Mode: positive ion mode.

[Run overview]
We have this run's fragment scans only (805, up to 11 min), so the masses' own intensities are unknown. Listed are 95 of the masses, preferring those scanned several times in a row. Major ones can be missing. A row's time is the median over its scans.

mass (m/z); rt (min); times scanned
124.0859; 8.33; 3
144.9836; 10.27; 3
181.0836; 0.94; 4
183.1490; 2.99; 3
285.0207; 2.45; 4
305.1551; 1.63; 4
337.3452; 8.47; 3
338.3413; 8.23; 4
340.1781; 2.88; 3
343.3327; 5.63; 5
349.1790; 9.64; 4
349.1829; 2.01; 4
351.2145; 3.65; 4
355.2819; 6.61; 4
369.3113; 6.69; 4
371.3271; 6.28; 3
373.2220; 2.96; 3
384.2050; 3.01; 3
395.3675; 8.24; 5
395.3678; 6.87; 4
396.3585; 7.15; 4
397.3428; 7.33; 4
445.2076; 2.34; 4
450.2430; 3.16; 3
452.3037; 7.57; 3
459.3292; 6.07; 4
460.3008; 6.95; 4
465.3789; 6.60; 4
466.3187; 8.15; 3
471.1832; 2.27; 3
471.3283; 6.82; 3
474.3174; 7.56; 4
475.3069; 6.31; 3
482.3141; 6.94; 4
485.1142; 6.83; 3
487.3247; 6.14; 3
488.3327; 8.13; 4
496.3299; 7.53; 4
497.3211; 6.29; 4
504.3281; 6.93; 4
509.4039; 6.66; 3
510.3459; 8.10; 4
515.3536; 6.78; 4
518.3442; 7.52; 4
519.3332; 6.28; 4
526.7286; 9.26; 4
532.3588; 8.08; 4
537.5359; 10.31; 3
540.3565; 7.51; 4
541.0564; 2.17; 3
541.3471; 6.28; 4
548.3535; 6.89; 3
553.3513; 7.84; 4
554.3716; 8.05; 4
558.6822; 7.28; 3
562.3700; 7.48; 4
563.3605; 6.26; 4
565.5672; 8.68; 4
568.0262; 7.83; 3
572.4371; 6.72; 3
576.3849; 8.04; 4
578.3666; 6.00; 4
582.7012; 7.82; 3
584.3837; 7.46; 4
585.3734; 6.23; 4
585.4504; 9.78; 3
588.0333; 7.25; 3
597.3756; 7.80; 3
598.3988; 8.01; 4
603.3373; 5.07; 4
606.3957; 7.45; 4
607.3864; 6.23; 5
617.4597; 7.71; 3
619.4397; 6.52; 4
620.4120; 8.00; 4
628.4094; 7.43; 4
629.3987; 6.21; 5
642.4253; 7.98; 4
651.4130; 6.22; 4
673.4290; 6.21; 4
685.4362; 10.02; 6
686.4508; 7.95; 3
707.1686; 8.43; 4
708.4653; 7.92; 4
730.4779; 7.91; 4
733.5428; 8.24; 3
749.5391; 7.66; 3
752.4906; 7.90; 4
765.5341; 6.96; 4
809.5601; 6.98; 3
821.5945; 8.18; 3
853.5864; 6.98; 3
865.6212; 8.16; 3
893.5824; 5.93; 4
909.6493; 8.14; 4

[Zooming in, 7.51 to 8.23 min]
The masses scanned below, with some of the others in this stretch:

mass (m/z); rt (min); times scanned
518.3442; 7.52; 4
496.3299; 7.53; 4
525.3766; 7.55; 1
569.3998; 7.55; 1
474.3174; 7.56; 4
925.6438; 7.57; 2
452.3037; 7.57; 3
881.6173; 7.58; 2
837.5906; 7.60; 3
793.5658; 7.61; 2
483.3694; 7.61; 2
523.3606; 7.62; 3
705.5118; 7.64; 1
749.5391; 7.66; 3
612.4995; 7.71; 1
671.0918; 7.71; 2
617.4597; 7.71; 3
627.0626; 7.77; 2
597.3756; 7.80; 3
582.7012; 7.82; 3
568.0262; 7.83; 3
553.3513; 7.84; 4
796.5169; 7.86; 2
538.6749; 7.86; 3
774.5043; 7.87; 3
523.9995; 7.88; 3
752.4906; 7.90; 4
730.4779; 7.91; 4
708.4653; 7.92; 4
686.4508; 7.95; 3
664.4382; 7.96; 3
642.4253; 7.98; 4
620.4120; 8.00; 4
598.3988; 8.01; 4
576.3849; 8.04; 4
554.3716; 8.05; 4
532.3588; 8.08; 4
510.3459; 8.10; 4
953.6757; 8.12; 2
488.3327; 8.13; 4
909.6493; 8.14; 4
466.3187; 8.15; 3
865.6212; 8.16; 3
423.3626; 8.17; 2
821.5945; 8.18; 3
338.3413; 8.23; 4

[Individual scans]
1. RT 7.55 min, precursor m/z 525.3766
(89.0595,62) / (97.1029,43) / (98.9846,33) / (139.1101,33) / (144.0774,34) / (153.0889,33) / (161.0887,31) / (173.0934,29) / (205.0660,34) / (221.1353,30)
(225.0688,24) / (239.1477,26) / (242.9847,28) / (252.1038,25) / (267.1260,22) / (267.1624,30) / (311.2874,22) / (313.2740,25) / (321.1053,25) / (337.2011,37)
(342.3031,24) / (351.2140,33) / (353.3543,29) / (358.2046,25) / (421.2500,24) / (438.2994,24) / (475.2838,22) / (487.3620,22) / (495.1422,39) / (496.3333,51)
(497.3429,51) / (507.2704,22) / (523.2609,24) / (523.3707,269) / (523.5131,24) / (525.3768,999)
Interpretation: Ion formula C28H54NaO7+; adduct and structure open. A better scan would help confirm this.

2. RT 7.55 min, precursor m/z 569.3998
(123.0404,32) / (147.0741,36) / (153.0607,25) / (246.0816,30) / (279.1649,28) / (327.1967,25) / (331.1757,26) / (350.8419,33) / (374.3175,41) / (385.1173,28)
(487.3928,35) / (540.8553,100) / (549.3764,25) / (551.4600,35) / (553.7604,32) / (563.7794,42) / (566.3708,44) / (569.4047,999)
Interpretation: Tentative composition C30H58NaO8+. A better scan would help confirm this.

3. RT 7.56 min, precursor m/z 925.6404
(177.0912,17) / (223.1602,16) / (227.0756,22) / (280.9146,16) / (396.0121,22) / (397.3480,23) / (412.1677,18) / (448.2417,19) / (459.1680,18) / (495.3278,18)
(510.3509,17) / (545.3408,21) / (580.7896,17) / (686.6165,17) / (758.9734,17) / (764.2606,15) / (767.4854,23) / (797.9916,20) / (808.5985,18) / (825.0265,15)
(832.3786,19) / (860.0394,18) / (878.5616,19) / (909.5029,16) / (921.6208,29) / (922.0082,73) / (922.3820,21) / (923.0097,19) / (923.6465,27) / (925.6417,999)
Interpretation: Tentative composition C46H94NaO16+. This ion alone may not settle the call.

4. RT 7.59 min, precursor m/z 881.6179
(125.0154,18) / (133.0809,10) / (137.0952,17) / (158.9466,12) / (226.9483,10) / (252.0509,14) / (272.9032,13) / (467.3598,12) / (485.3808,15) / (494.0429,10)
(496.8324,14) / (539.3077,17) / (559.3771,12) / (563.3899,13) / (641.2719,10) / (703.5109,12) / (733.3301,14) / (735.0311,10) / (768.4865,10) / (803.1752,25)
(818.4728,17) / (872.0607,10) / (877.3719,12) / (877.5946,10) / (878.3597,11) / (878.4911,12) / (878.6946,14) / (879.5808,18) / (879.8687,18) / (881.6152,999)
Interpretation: Tentative composition C44H90NaO15+. This ion alone may not settle the call.

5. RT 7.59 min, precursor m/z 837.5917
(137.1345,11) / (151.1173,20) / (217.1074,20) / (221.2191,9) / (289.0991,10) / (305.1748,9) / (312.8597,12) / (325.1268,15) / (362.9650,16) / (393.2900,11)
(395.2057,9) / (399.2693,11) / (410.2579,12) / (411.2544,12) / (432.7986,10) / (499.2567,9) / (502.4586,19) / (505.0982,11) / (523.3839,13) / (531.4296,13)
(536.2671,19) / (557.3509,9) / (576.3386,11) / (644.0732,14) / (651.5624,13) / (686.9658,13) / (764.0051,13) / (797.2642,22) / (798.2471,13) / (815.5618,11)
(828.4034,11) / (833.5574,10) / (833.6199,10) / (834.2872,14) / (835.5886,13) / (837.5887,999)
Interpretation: Tentative composition C42H86NaO14+. This ion alone may not settle the call.

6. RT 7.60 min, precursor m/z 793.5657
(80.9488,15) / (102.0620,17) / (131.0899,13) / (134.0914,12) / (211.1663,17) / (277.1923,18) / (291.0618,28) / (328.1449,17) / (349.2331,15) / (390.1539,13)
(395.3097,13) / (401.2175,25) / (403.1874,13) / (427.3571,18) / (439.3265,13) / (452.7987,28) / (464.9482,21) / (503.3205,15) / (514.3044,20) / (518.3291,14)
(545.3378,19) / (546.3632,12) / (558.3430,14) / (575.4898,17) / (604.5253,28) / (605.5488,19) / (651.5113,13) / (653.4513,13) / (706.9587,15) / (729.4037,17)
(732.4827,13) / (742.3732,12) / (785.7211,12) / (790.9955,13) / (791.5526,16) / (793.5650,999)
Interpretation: Tentative composition C40H82NaO13+. This ion alone may not settle the call.

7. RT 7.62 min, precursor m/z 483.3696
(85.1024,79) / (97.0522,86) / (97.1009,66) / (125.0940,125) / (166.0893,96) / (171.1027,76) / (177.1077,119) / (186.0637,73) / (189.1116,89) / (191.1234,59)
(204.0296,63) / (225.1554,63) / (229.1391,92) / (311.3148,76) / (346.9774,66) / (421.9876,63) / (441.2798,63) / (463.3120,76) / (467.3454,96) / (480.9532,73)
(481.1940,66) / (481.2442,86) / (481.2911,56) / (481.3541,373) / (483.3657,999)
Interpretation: Tentative composition C28H51O6+. A better scan would help confirm this.

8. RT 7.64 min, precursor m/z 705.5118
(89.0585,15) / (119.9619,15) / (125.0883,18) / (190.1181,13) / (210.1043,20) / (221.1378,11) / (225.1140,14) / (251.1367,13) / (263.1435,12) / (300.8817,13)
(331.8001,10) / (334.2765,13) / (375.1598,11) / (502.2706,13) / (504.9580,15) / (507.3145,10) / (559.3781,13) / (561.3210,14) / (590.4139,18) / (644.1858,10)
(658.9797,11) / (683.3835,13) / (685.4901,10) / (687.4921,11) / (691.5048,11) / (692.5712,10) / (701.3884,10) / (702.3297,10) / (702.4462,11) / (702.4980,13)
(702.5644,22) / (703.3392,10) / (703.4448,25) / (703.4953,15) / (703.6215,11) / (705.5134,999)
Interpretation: Tentative composition C36H74NaO11+. This ion alone may not settle the call.

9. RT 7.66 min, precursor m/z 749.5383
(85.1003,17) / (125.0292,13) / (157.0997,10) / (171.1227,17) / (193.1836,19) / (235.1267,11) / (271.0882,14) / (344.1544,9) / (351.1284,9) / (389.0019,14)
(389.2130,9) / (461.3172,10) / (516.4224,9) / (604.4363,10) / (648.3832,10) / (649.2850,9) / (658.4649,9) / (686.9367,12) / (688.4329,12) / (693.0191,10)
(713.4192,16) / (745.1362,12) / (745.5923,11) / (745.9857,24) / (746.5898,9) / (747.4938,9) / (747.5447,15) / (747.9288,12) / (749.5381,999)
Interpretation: Tentative composition C38H78NaO12+. This ion alone may not settle the call.

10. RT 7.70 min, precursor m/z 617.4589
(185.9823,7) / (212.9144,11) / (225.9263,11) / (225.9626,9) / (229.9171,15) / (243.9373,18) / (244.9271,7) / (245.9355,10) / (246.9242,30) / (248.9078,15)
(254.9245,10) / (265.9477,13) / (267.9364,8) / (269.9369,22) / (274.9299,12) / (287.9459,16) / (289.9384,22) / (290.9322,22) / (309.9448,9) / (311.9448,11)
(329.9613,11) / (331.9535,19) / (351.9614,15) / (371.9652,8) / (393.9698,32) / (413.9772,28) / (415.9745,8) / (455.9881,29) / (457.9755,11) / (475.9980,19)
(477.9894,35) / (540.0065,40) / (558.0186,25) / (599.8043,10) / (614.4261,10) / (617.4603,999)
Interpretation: Tentative composition C32H66NaO9+. This ion alone may not settle the call.

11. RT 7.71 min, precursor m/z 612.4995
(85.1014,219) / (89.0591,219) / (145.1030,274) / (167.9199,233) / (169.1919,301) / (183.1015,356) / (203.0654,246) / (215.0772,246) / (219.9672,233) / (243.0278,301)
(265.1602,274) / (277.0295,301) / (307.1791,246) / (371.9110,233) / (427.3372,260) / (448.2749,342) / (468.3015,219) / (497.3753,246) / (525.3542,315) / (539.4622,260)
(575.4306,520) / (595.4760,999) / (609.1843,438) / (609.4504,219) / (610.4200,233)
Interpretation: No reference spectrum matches. Formula: undetermined. Small ions: 89.0591 C4H9O2+, 85.1014 C6H13+. Often a marker: 89.0591 (polyethylene glycol unit); isomers are possible.

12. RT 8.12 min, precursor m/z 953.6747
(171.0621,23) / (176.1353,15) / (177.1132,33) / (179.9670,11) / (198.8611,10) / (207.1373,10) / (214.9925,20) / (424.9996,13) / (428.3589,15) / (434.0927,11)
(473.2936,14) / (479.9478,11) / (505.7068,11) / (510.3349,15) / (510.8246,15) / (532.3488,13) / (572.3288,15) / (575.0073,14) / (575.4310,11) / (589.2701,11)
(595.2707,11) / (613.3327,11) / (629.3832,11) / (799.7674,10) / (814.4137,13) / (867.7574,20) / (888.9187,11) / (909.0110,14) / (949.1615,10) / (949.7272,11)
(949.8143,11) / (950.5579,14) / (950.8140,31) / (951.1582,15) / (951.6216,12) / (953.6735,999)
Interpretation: Tentative composition C48H98NaO16+. This ion alone may not settle the call.

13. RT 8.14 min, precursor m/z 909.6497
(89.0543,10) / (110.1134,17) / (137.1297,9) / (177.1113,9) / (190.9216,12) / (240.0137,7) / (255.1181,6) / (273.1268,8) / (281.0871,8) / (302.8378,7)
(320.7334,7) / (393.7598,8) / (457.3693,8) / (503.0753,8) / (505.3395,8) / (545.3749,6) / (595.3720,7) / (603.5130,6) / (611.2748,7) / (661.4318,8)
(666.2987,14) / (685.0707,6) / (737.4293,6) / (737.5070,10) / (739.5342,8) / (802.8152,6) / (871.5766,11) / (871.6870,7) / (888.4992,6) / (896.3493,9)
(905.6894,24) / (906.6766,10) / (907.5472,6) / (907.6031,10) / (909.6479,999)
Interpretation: Tentative composition C46H94NaO15+. This ion alone may not settle the call.

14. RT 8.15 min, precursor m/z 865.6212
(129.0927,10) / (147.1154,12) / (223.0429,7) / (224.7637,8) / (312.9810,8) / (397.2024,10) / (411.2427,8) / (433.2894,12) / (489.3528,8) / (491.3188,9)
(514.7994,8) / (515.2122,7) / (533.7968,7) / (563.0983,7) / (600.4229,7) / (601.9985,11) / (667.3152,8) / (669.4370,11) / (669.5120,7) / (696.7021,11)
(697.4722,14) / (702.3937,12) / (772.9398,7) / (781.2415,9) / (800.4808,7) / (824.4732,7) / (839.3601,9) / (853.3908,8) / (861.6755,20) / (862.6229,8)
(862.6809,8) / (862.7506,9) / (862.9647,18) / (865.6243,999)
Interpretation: Tentative composition C44H90NaO14+. This ion alone may not settle the call.

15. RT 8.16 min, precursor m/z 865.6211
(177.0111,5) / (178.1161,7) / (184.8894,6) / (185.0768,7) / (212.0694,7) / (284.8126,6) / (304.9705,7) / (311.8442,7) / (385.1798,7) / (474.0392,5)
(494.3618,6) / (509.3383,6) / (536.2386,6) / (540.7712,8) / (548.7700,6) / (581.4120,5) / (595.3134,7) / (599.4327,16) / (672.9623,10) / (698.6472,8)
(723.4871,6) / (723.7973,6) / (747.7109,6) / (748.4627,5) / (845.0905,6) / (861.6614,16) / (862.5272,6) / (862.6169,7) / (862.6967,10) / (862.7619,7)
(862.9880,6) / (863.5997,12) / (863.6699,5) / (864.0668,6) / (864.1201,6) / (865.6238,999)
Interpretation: Tentative composition C44H90NaO14+. This ion alone may not settle the call.

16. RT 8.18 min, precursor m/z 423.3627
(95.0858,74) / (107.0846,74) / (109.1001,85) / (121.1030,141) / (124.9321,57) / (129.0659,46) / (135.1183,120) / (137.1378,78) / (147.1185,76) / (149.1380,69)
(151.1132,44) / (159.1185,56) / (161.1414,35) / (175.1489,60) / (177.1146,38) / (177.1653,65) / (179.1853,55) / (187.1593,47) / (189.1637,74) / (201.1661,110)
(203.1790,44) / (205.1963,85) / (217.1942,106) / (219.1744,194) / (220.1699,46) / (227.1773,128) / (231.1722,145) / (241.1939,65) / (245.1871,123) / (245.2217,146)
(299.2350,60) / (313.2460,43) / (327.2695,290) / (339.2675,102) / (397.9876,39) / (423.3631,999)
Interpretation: Ion formula C30H47O+; adduct and structure open. A better scan would help confirm this.

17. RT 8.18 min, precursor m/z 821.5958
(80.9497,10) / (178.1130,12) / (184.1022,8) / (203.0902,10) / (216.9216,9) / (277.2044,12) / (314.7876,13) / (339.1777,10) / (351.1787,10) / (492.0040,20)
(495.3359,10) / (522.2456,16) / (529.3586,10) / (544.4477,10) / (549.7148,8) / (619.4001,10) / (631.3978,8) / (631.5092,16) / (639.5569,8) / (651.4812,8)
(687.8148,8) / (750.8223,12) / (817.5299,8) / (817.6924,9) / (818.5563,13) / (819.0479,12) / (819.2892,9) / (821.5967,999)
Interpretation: Tentative composition C42H86NaO13+. This ion alone may not settle the call.

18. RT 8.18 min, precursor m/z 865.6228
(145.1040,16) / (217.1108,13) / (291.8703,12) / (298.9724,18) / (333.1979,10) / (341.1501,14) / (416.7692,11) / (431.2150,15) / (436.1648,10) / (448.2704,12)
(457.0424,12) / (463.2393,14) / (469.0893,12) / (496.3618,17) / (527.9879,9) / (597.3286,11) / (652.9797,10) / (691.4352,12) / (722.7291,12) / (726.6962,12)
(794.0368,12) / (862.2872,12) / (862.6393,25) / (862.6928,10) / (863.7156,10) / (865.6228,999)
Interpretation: Tentative composition C44H90NaO14+. This ion alone may not settle the call.

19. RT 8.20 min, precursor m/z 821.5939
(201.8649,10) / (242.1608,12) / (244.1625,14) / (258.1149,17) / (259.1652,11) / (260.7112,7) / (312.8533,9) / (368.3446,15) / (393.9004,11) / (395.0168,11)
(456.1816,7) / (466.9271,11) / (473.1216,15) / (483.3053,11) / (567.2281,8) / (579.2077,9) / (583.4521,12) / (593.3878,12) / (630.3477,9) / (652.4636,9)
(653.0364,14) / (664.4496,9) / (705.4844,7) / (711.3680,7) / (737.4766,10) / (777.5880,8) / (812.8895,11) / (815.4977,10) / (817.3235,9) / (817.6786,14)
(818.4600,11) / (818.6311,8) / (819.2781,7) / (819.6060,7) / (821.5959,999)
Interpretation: Tentative composition C42H86NaO13+. This ion alone may not settle the call.

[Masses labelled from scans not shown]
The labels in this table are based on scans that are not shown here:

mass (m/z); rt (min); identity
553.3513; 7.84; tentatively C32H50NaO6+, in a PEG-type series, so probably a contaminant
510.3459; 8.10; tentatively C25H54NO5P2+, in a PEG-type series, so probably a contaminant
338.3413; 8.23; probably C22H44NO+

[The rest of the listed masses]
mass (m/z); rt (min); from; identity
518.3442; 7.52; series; probably an ethoxylated polymer, in a series 44.026 Da apart in neutral mass
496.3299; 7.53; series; probably an ethoxylated polymer, in a series 44.026 Da apart in neutral mass
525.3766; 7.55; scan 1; probably C28H54NaO7+
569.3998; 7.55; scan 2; tentatively C30H58NaO8+
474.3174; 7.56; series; probably an ethoxylated polymer, in a series 44.026 Da apart in neutral mass
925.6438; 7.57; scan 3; tentatively C46H94NaO16+
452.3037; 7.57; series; probably an ethoxylated polymer, in a series 44.026 Da apart in neutral mass
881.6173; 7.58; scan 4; tentatively C44H90NaO15+
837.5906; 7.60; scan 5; tentatively C42H86NaO14+
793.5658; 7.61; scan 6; tentatively C40H82NaO13+
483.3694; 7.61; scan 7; tentatively C28H51O6+
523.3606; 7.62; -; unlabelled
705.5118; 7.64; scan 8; tentatively C36H74NaO11+
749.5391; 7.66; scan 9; tentatively C38H78NaO12+
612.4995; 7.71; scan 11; unlabelled
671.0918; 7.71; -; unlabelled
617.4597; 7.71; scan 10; tentatively C32H66NaO9+
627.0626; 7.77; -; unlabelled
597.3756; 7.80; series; probably an ethoxylated polymer, in a series 44.026 Da apart in neutral mass
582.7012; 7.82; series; probably an ethoxylated polymer, in a series 44.026 Da apart in neutral mass
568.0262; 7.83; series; probably an ethoxylated polymer, in a series 44.026 Da apart in neutral mass
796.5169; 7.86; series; probably an ethoxylated polymer, in a series 44.026 Da apart in neutral mass
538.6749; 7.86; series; probably an ethoxylated polymer, in a series 44.026 Da apart in neutral mass
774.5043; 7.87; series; probably an ethoxylated polymer, in a series 44.026 Da apart in neutral mass
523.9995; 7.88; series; probably an ethoxylated polymer, in a series 44.026 Da apart in neutral mass
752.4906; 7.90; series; probably an ethoxylated polymer, in a series 44.026 Da apart in neutral mass
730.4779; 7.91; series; probably an ethoxylated polymer, in a series 44.026 Da apart in neutral mass
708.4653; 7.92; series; probably an ethoxylated polymer, in a series 44.026 Da apart in neutral mass
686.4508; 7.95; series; probably an ethoxylated polymer, in a series 44.026 Da apart in neutral mass
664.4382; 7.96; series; probably an ethoxylated polymer, in a series 44.026 Da apart in neutral mass
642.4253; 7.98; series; probably an ethoxylated polymer, in a series 44.026 Da apart in neutral mass
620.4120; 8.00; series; probably an ethoxylated polymer, in a series 44.026 Da apart in neutral mass
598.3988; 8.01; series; probably an ethoxylated polymer, in a series 44.026 Da apart in neutral mass
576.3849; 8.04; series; probably an ethoxylated polymer, in a series 44.026 Da apart in neutral mass
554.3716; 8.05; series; probably an ethoxylated polymer, in a series 44.026 Da apart in neutral mass
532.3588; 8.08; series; probably an ethoxylated polymer, in a series 44.026 Da apart in neutral mass
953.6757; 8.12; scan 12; tentatively C48H98NaO16+
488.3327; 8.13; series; probably an ethoxylated polymer, in a series 44.026 Da apart in neutral mass
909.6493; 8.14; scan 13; tentatively C46H94NaO15+
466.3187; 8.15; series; probably an ethoxylated polymer, in a series 44.026 Da apart in neutral mass
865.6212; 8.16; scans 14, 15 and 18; tentatively C44H90NaO14+
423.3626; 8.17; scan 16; probably C30H47O+
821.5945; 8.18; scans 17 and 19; tentatively C42H86NaO13+